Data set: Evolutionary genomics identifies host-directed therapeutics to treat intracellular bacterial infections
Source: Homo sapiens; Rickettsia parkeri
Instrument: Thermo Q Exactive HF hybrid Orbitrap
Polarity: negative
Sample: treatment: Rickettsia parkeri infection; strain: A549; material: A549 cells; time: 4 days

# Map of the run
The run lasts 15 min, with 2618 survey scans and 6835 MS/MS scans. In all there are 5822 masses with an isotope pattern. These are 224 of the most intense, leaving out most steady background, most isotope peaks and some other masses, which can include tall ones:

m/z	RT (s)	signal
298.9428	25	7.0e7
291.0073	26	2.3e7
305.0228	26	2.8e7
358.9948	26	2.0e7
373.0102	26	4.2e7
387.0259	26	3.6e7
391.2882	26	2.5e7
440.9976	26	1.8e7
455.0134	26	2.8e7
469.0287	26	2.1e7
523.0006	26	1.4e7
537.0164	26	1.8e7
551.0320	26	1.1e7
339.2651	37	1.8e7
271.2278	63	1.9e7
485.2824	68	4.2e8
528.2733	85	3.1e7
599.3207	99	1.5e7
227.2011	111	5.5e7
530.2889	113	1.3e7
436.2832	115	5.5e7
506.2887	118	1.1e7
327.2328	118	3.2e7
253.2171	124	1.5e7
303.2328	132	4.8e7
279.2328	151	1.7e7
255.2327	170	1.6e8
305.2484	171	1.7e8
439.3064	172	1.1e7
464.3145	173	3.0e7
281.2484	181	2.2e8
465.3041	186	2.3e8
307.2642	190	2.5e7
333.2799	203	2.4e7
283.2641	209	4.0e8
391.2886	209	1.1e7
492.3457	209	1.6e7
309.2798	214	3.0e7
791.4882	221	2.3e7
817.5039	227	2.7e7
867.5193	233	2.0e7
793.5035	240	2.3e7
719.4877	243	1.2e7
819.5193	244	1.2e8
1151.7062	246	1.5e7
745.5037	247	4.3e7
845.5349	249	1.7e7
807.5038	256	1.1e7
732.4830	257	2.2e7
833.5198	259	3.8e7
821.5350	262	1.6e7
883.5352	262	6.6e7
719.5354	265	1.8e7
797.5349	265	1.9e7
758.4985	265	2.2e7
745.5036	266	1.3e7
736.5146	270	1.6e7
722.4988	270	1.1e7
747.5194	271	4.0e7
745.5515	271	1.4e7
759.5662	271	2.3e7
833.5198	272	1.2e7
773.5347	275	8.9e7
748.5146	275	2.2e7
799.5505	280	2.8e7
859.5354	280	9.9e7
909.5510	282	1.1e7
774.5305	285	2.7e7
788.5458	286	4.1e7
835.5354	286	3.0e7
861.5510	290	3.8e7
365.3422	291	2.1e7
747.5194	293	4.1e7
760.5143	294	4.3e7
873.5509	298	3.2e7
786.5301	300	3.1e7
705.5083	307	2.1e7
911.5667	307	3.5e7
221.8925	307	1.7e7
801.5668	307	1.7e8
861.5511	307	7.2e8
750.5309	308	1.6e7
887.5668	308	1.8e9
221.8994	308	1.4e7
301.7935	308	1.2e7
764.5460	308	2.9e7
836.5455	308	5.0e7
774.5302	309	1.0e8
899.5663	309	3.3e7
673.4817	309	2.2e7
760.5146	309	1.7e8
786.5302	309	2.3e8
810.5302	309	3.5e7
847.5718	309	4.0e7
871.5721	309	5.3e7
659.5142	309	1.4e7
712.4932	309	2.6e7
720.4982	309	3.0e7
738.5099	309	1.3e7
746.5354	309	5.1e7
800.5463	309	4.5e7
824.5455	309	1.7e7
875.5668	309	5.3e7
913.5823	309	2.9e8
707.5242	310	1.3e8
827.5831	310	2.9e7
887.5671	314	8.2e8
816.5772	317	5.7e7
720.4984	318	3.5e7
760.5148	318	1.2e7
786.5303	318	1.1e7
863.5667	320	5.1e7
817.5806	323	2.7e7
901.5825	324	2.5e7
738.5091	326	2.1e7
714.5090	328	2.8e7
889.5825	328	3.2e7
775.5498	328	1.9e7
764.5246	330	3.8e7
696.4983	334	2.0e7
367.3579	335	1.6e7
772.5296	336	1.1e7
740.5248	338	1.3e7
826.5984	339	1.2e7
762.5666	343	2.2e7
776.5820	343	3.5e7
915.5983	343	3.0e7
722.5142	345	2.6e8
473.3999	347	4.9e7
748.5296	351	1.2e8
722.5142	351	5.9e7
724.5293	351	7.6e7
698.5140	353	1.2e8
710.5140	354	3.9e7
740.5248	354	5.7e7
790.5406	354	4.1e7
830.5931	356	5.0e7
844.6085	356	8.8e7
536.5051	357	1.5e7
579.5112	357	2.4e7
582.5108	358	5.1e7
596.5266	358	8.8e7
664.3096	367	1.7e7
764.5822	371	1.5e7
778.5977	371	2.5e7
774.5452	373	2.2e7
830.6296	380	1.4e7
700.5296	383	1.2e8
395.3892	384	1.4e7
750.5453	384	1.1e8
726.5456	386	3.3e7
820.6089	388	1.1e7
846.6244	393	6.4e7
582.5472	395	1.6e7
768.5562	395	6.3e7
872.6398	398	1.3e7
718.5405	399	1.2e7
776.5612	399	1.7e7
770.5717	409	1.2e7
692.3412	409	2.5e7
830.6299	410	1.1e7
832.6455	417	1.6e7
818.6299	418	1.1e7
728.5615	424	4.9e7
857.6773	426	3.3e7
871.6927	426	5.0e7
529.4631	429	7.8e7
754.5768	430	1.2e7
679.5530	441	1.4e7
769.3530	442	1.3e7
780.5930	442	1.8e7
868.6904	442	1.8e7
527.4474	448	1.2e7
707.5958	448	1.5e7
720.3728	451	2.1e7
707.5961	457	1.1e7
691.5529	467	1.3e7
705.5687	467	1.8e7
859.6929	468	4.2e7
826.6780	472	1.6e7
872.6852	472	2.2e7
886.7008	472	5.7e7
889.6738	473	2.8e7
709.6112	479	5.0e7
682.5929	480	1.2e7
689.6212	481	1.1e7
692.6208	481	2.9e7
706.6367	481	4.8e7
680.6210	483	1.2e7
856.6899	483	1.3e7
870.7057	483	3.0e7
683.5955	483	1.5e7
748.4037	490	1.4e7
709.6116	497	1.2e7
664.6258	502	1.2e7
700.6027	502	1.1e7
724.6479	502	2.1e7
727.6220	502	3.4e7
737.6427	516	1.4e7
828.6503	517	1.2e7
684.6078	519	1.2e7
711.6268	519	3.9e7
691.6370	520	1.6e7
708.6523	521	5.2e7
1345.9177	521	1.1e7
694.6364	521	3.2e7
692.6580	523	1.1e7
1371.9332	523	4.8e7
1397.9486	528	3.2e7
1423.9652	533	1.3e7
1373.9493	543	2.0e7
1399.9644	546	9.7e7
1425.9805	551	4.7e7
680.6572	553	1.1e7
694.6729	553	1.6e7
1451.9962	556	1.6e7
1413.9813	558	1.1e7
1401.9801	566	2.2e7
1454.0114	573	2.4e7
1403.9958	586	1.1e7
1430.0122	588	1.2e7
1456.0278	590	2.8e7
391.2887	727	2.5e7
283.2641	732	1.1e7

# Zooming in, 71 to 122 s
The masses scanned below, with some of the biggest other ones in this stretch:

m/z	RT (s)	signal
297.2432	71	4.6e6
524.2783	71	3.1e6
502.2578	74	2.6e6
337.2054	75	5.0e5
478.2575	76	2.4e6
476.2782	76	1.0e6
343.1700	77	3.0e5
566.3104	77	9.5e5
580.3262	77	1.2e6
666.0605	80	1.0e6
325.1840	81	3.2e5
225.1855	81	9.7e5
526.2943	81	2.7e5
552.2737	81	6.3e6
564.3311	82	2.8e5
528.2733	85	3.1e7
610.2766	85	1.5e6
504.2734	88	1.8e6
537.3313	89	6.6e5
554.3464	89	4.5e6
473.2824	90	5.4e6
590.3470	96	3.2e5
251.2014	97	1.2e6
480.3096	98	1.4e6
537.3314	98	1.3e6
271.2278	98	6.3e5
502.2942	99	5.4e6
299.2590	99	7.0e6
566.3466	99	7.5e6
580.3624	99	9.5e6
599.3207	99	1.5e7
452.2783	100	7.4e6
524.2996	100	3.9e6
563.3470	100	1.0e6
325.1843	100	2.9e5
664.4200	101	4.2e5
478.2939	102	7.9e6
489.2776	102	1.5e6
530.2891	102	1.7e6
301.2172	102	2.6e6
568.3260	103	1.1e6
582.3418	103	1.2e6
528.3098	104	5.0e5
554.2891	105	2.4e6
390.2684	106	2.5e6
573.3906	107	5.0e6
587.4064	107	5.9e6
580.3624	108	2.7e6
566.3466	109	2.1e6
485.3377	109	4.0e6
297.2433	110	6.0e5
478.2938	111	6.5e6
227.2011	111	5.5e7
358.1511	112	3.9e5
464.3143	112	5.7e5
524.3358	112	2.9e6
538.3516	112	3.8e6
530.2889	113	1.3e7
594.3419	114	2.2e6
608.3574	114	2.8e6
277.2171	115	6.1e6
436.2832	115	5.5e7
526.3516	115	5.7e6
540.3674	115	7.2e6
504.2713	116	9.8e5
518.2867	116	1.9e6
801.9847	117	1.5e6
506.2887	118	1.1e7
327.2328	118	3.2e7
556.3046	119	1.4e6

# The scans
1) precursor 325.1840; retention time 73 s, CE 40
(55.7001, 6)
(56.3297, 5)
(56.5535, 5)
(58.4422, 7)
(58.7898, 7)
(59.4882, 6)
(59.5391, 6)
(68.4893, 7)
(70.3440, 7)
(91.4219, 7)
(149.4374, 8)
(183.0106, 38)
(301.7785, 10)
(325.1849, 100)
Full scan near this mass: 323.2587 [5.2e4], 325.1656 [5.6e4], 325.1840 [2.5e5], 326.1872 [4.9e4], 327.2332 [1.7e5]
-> Best ion formula, uncertain: C18H29O3S-. A better scan would help confirm this.

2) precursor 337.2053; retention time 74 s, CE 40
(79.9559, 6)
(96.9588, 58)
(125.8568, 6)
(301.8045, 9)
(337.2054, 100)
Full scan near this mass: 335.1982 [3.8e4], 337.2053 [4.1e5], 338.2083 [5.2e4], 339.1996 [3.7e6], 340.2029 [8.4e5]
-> The ion is C16H33O5S-. A better scan would help confirm this.

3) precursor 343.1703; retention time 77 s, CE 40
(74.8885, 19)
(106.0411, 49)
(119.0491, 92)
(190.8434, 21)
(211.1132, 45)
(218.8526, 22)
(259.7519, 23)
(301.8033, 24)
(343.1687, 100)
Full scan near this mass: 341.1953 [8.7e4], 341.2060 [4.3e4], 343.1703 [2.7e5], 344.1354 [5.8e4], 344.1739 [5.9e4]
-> Candidate ion formulas, none certain: C19H24ClN4- 0.22. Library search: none.

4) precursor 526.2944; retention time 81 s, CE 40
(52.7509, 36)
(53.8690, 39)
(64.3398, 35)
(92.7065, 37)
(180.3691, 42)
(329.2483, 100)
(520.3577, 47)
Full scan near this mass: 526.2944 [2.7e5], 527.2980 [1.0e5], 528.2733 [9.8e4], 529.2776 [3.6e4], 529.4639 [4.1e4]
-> Best ion formula, uncertain: C27H45NO7P-. A better scan would help confirm this. Much of the strong signal is not assigned to this ion.

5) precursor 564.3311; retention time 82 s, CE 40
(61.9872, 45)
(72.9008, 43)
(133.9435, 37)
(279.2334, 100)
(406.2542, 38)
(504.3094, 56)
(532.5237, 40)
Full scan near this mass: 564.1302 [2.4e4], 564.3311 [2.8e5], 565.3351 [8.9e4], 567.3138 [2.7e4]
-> Fragments are those of a lysophosphatidylcholine. Mass fits LPC 18:2, C26H50NO7P, as [M+HCOO]-. The chain is known only by its carbons and double bonds.
Peak assignments:
504.3094 C25H47NO7P- (C2H4O2 lost)
279.2334 C18H31O2-

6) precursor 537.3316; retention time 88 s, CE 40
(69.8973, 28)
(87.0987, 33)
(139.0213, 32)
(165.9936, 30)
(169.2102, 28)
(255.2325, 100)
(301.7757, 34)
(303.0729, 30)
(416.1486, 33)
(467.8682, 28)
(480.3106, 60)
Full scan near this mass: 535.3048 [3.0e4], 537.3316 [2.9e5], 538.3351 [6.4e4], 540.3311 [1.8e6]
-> Best ion formula, uncertain: C25H50N2O8P-. A better scan would help confirm this. Much of the strong signal is not assigned to this ion.

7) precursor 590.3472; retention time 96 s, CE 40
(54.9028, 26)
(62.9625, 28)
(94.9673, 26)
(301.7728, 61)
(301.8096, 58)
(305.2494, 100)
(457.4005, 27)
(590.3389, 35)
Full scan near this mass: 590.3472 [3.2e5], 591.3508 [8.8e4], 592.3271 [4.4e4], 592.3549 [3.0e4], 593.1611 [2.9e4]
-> Probably LPC 20:3, C28H52NO7P, as [M+HCOO]-. Much of the strong signal is not assigned to this ion.

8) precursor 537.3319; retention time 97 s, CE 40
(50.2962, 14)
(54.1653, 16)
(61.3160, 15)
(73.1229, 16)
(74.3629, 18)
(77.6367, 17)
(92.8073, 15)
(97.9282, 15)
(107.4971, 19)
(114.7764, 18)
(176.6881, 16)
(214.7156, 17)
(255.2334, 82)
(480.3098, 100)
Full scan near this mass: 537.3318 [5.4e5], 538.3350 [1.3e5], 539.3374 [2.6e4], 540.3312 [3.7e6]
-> Best ion formula, uncertain: C25H50N2O8P-. A better scan would help confirm this. Much of the strong signal is not assigned to this ion.

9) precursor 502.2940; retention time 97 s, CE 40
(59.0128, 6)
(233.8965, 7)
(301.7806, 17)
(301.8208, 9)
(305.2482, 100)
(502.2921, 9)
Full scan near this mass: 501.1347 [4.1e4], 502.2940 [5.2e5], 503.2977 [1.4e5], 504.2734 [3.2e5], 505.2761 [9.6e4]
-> Probably LPE 20:3, C25H46NO7P, as [M-H]-.
Peak assignments:
502.2921 C25H45NO7P- (precursor)
305.2482 C20H33O2-
59.0128 C2H3O2-

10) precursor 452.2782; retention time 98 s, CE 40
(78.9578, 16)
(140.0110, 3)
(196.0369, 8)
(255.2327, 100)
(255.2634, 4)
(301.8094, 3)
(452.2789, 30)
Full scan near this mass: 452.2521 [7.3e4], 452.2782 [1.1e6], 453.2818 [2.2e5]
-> Fragments are those of a lysophosphatidylethanolamine. Mass fits LPE 16:0, C21H44NO7P, as [M-H]-.
Peak assignments:
452.2789 C21H43NO7P- (precursor)
255.2327 C16H31O2-
196.0369 C5H11NO5P-

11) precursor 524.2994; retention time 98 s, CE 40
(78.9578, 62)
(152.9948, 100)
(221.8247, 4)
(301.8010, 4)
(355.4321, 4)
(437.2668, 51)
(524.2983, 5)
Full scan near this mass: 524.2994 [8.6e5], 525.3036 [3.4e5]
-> The ion is C24H47NO9P-. Class: Glycerophospholipids.
Peak assignments:
524.2983 C24H47NO9P- (precursor)
437.2668 C21H42O7P- (C3H5NO2 lost)
152.9948 C3H6O5P-

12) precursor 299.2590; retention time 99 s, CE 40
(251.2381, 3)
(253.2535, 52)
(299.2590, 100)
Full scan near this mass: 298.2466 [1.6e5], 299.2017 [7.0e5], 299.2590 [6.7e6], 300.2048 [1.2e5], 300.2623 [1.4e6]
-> The ion is C18H35O3-.
Peak assignments:
299.2590 C18H35O3- (precursor)
253.2535 C17H33O- (CH2O2 lost)
251.2381 C17H31O- (CH4O2 lost)

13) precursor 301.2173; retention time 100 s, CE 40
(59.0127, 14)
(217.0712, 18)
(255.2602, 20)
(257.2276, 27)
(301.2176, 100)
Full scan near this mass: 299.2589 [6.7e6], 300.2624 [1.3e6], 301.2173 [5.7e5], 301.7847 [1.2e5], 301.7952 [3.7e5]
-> Best ion formula, uncertain: C20H29O2-. A better scan would help confirm this.

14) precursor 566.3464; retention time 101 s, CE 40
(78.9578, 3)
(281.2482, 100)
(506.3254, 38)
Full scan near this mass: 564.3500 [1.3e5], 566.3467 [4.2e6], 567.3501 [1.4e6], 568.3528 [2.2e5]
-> Level 3: LPC 18:1 | C26H52NO7P | [M+HCOO]-. Double-bond position and branching are not determined.
Peak assignments:
506.3254 C25H49NO7P- (C2H4O2 lost)
281.2482 C18H33O2-

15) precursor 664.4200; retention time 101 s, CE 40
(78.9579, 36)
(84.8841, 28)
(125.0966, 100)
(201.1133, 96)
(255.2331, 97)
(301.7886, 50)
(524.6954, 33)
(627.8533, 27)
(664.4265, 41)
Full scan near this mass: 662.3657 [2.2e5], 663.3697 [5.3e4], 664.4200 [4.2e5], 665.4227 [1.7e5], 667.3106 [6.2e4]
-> C33H63NO10P-; most likely C33H64NO10P as [M-H]-. No structure assigned.
Peak assignments:
664.4265 C33H63NO10P- (precursor)
255.2331 C16H31O2-
201.1133 C10H17O4-
125.0966 C8H13O-

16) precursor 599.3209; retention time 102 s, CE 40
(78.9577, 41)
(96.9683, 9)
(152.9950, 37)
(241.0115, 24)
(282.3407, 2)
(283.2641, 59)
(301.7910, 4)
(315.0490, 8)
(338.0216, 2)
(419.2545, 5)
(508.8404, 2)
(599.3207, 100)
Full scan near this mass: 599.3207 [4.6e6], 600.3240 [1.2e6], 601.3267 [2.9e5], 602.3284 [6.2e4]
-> Level 3: LPI 18:0 | C27H53O12P | [M-H]-. Branching and the place of the chain on the backbone are not determined.
Peak assignments:
599.3207 C27H52O12P- (precursor)
315.0490 C9H16O10P-
283.2641 C18H35O2-
241.0115 C6H10O8P-
152.9950 C3H6O5P-

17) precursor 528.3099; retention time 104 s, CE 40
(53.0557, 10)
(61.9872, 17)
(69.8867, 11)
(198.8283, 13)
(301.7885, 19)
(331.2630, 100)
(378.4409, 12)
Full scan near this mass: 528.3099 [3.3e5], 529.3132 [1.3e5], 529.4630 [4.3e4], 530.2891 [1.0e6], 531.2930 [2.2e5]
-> Best ion formula, uncertain: C27H47NO7P-.
Peak assignments:
331.2630 C22H35O2-

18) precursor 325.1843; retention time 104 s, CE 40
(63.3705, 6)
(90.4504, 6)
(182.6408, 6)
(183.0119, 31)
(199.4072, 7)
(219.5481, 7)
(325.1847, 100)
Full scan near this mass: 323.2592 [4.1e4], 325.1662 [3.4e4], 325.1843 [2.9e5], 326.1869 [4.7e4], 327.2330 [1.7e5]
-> Best ion formula, uncertain: C18H29O3S-. A better scan would help confirm this.

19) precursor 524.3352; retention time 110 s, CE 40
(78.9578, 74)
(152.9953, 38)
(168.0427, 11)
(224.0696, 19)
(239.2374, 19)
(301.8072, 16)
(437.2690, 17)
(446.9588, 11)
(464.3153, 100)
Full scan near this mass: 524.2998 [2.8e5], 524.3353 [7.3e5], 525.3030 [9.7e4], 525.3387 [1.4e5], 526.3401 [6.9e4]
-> C25H51NO8P-; most likely C24H50NO6P as [M+HCOO]-. No structure assigned.
Peak assignments:
464.3153 C23H47NO6P- (C2H4O2 lost)
437.2690 C24H40NO4P-•
239.2374 C16H31O-
224.0696 C7H15NO5P-
168.0427 C4H11NO4P-
152.9953 C3H6O5P-

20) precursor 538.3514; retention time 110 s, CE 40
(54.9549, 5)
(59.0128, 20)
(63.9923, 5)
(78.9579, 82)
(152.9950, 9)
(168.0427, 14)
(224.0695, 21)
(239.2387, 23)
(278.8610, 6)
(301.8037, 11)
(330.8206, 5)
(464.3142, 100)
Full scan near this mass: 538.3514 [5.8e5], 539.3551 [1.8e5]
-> Comes out with scan 19, and together they fit one molecule, C24H50NO6P, as [M+HCOO]- there and [M+CH3COO]- here. A weak lead: LPC O-16:1, C24H50NO6P, [M+CH3COO]-.
Peak assignments:
464.3142 C23H47NO6P- (C3H6O2 lost)
239.2387 C16H31O-
224.0695 C7H15NO5P-
168.0427 C4H11NO4P-
152.9950 C3H6O5P-
59.0128 C2H3O2-

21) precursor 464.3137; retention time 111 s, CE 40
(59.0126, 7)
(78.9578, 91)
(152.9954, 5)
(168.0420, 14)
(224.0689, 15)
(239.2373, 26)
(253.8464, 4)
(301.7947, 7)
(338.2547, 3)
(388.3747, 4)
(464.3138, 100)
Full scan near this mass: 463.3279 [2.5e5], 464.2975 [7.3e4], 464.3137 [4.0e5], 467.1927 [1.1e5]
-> Appears at about the same time as scan 20, whose fragments include this mass, so it may be a piece formed before the scan. From this scan alone: Best ion formula, uncertain: C23H47NO6P-.

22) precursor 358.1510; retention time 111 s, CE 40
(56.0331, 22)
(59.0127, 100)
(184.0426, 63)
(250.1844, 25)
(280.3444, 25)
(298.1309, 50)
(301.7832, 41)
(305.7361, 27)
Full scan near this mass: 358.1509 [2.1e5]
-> Best ion formula, uncertain: C16H24NO8-. Much of the strong signal is not assigned to this ion.

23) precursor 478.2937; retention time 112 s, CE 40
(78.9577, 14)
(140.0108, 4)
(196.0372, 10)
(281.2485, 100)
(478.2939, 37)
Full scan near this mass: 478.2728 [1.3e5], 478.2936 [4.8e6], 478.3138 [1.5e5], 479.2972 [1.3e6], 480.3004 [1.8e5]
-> Lipid: LPE 18:1 (C23H46NO7P, [M-H]-).
Peak assignments:
478.2939 C23H45NO7P- (precursor)
281.2485 C18H33O2-
196.0372 C5H11NO5P-

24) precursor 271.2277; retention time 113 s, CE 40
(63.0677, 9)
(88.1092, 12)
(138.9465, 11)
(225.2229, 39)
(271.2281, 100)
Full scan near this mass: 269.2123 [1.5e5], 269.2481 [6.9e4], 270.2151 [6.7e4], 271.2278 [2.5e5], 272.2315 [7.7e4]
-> Best ion formula, uncertain: C16H31O3-.
Peak assignments:
271.2281 C16H31O3- (precursor)
225.2229 C15H29O- (CH2O2 lost)

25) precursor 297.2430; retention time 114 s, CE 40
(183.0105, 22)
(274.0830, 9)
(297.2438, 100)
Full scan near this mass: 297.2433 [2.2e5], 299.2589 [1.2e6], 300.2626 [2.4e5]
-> The ion is C18H33O3-. A better scan would help confirm this.

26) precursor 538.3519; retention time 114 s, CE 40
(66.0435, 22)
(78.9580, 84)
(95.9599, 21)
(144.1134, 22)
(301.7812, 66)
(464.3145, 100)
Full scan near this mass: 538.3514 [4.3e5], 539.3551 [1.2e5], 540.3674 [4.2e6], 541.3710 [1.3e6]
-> Appears at about the same time as scan 19, and together they fit one molecule, C24H50NO6P, as [M+HCOO]- there and [M+CH3COO]- here. That would make the ion C26H53NO8P-.
Peak assignments:
464.3145 C23H47NO6P- (C3H6O2 lost)
78.9580 O3P-

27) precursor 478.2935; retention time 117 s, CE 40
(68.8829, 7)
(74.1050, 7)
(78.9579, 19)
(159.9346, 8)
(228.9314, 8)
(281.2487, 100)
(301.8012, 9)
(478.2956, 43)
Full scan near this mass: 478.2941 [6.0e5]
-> C23H45NO7P-; most likely C23H46NO7P as [M-H]-. No structure assigned. A better scan would help confirm this.
Peak assignments:
478.2956 C23H45NO7P- (precursor)
281.2487 C18H33O2-

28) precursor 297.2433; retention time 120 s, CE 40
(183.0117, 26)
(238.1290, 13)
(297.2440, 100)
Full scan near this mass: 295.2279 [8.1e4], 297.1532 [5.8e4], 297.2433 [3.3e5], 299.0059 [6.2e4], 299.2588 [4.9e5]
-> The ion is C18H33O3-. A better scan would help confirm this.

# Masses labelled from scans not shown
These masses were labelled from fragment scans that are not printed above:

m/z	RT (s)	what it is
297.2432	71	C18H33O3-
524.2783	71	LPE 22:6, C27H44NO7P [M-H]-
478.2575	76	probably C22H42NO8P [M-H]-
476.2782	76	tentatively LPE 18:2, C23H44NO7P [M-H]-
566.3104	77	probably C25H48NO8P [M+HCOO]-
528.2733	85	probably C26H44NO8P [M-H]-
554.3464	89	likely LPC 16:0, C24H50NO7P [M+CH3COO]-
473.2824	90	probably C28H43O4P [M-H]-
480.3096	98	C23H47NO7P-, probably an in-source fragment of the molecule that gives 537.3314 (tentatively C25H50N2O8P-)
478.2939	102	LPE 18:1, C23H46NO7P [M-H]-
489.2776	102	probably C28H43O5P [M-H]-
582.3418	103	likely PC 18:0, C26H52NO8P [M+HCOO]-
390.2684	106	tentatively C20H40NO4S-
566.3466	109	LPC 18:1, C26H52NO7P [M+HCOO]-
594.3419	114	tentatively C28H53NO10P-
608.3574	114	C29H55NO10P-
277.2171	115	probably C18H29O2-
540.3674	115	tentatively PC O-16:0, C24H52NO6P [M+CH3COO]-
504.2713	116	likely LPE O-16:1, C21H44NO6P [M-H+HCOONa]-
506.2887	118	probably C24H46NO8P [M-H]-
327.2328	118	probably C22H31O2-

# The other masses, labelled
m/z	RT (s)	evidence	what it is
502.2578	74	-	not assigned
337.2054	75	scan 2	probably C16H33O5S-
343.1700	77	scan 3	not assigned
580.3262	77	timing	probably [M+CH3COO]- of the molecule that gives 566.3104 (C25H48NO8P)
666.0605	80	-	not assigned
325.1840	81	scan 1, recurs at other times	tentatively C18H29O3S- (perhaps background, or a peak's tail)
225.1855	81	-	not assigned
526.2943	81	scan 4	tentatively C27H45NO7P- (the spectrum may be mixed)
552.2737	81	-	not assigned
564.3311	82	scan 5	LPC 18:2, C26H50NO7P [M+HCOO]-
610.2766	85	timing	probably [M-H+CH3COONa]- of the molecule that gives 528.2733 (C26H44NO8P)
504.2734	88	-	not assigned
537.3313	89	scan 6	tentatively C25H50N2O8P- (the spectrum may be mixed)
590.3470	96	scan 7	likely LPC 20:3, C28H52NO7P [M+HCOO]- (the spectrum may be mixed)
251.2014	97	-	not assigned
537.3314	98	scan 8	tentatively C25H50N2O8P- (the spectrum may be mixed)
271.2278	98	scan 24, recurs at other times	tentatively C16H31O3- (perhaps background, or a peak's tail)
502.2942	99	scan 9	likely LPE 20:3, C25H46NO7P [M-H]-
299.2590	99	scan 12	C18H35O3-
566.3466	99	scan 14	LPC 18:1, C26H52NO7P [M+HCOO]-
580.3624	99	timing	probably [M+CH3COO]- of the molecule that gives 566.3466 (LPC 18:1)
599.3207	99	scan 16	LPI 18:0, C27H53O12P [M-H]-
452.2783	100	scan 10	LPE 16:0, C21H44NO7P [M-H]-
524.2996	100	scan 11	C24H47NO9P-
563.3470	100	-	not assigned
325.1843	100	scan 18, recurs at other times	tentatively C18H29O3S- (perhaps background, or a peak's tail)
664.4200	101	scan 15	probably C33H64NO10P [M-H]-
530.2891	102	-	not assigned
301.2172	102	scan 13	tentatively C20H29O2-
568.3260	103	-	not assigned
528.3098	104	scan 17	tentatively C27H47NO7P-
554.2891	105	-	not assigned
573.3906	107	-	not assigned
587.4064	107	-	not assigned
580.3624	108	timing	probably [M+CH3COO]- of the molecule that gives 566.3466 (LPC 18:1)
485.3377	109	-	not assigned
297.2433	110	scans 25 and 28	probably C18H33O3-
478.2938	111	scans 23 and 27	LPE 18:1, C23H46NO7P [M-H]-
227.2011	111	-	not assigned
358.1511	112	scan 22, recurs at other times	tentatively C16H24NO8- (the spectrum may be mixed) (perhaps background, or a peak's tail)
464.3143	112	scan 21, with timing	C23H47NO6P-, probably an in-source fragment of the molecule that gives 538.3516 (tentatively LPC O-16:1)
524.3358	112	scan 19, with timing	probably [M+HCOO]- of the molecule that gives 538.3516 (tentatively LPC O-16:1)
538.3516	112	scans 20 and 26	tentatively LPC O-16:1, C24H50NO6P [M+CH3COO]-
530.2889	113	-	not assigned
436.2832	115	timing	probably [M-H]- of the molecule that gives 504.2713 (likely LPE O-16:1)
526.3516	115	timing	probably [M+HCOO]- of the molecule that gives 540.3674 (tentatively PC O-16:0)
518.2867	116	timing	probably [M-H+CH3COONa]- of the molecule that gives 504.2713 (likely LPE O-16:1)
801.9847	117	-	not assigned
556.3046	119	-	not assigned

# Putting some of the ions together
- At 77 s, 2 masses probably come from one molecule, C25H48NO8P: 566.3104 [M+HCOO]- and 580.3262 [M+CH3COO]-.
- At 85 s, 2 masses probably come from one molecule, C26H44NO8P: 528.2733 [M-H]- and 610.2766 [M-H+CH3COONa]-.
- At 99 s, 2 masses probably come from one molecule, LPC 18:1 (C26H52NO7P): 566.3466 [M+HCOO]- and 580.3624 [M+CH3COO]-.
- At 109 s, 2 masses probably come from one molecule, LPC 18:1 (C26H52NO7P): 566.3466 [M+HCOO]- and 580.3624 [M+CH3COO]-.
- At 112 s, 3 masses probably come from one molecule, tentatively LPC O-16:1 (C24H50NO6P): 538.3516 [M+CH3COO]-, 524.3358 [M+HCOO]- and 464.3143 fragment.
- At 115 s, 2 masses probably come from one molecule, tentatively PC O-16:0 (C24H52NO6P): 540.3674 [M+CH3COO]- and 526.3516 [M+HCOO]-.
- At 116 s, 3 masses probably come from one molecule, likely LPE O-16:1 (C21H44NO6P): 504.2713 [M-H+HCOONa]-, 436.2832 [M-H]- and 518.2867 [M-H+CH3COONa]-.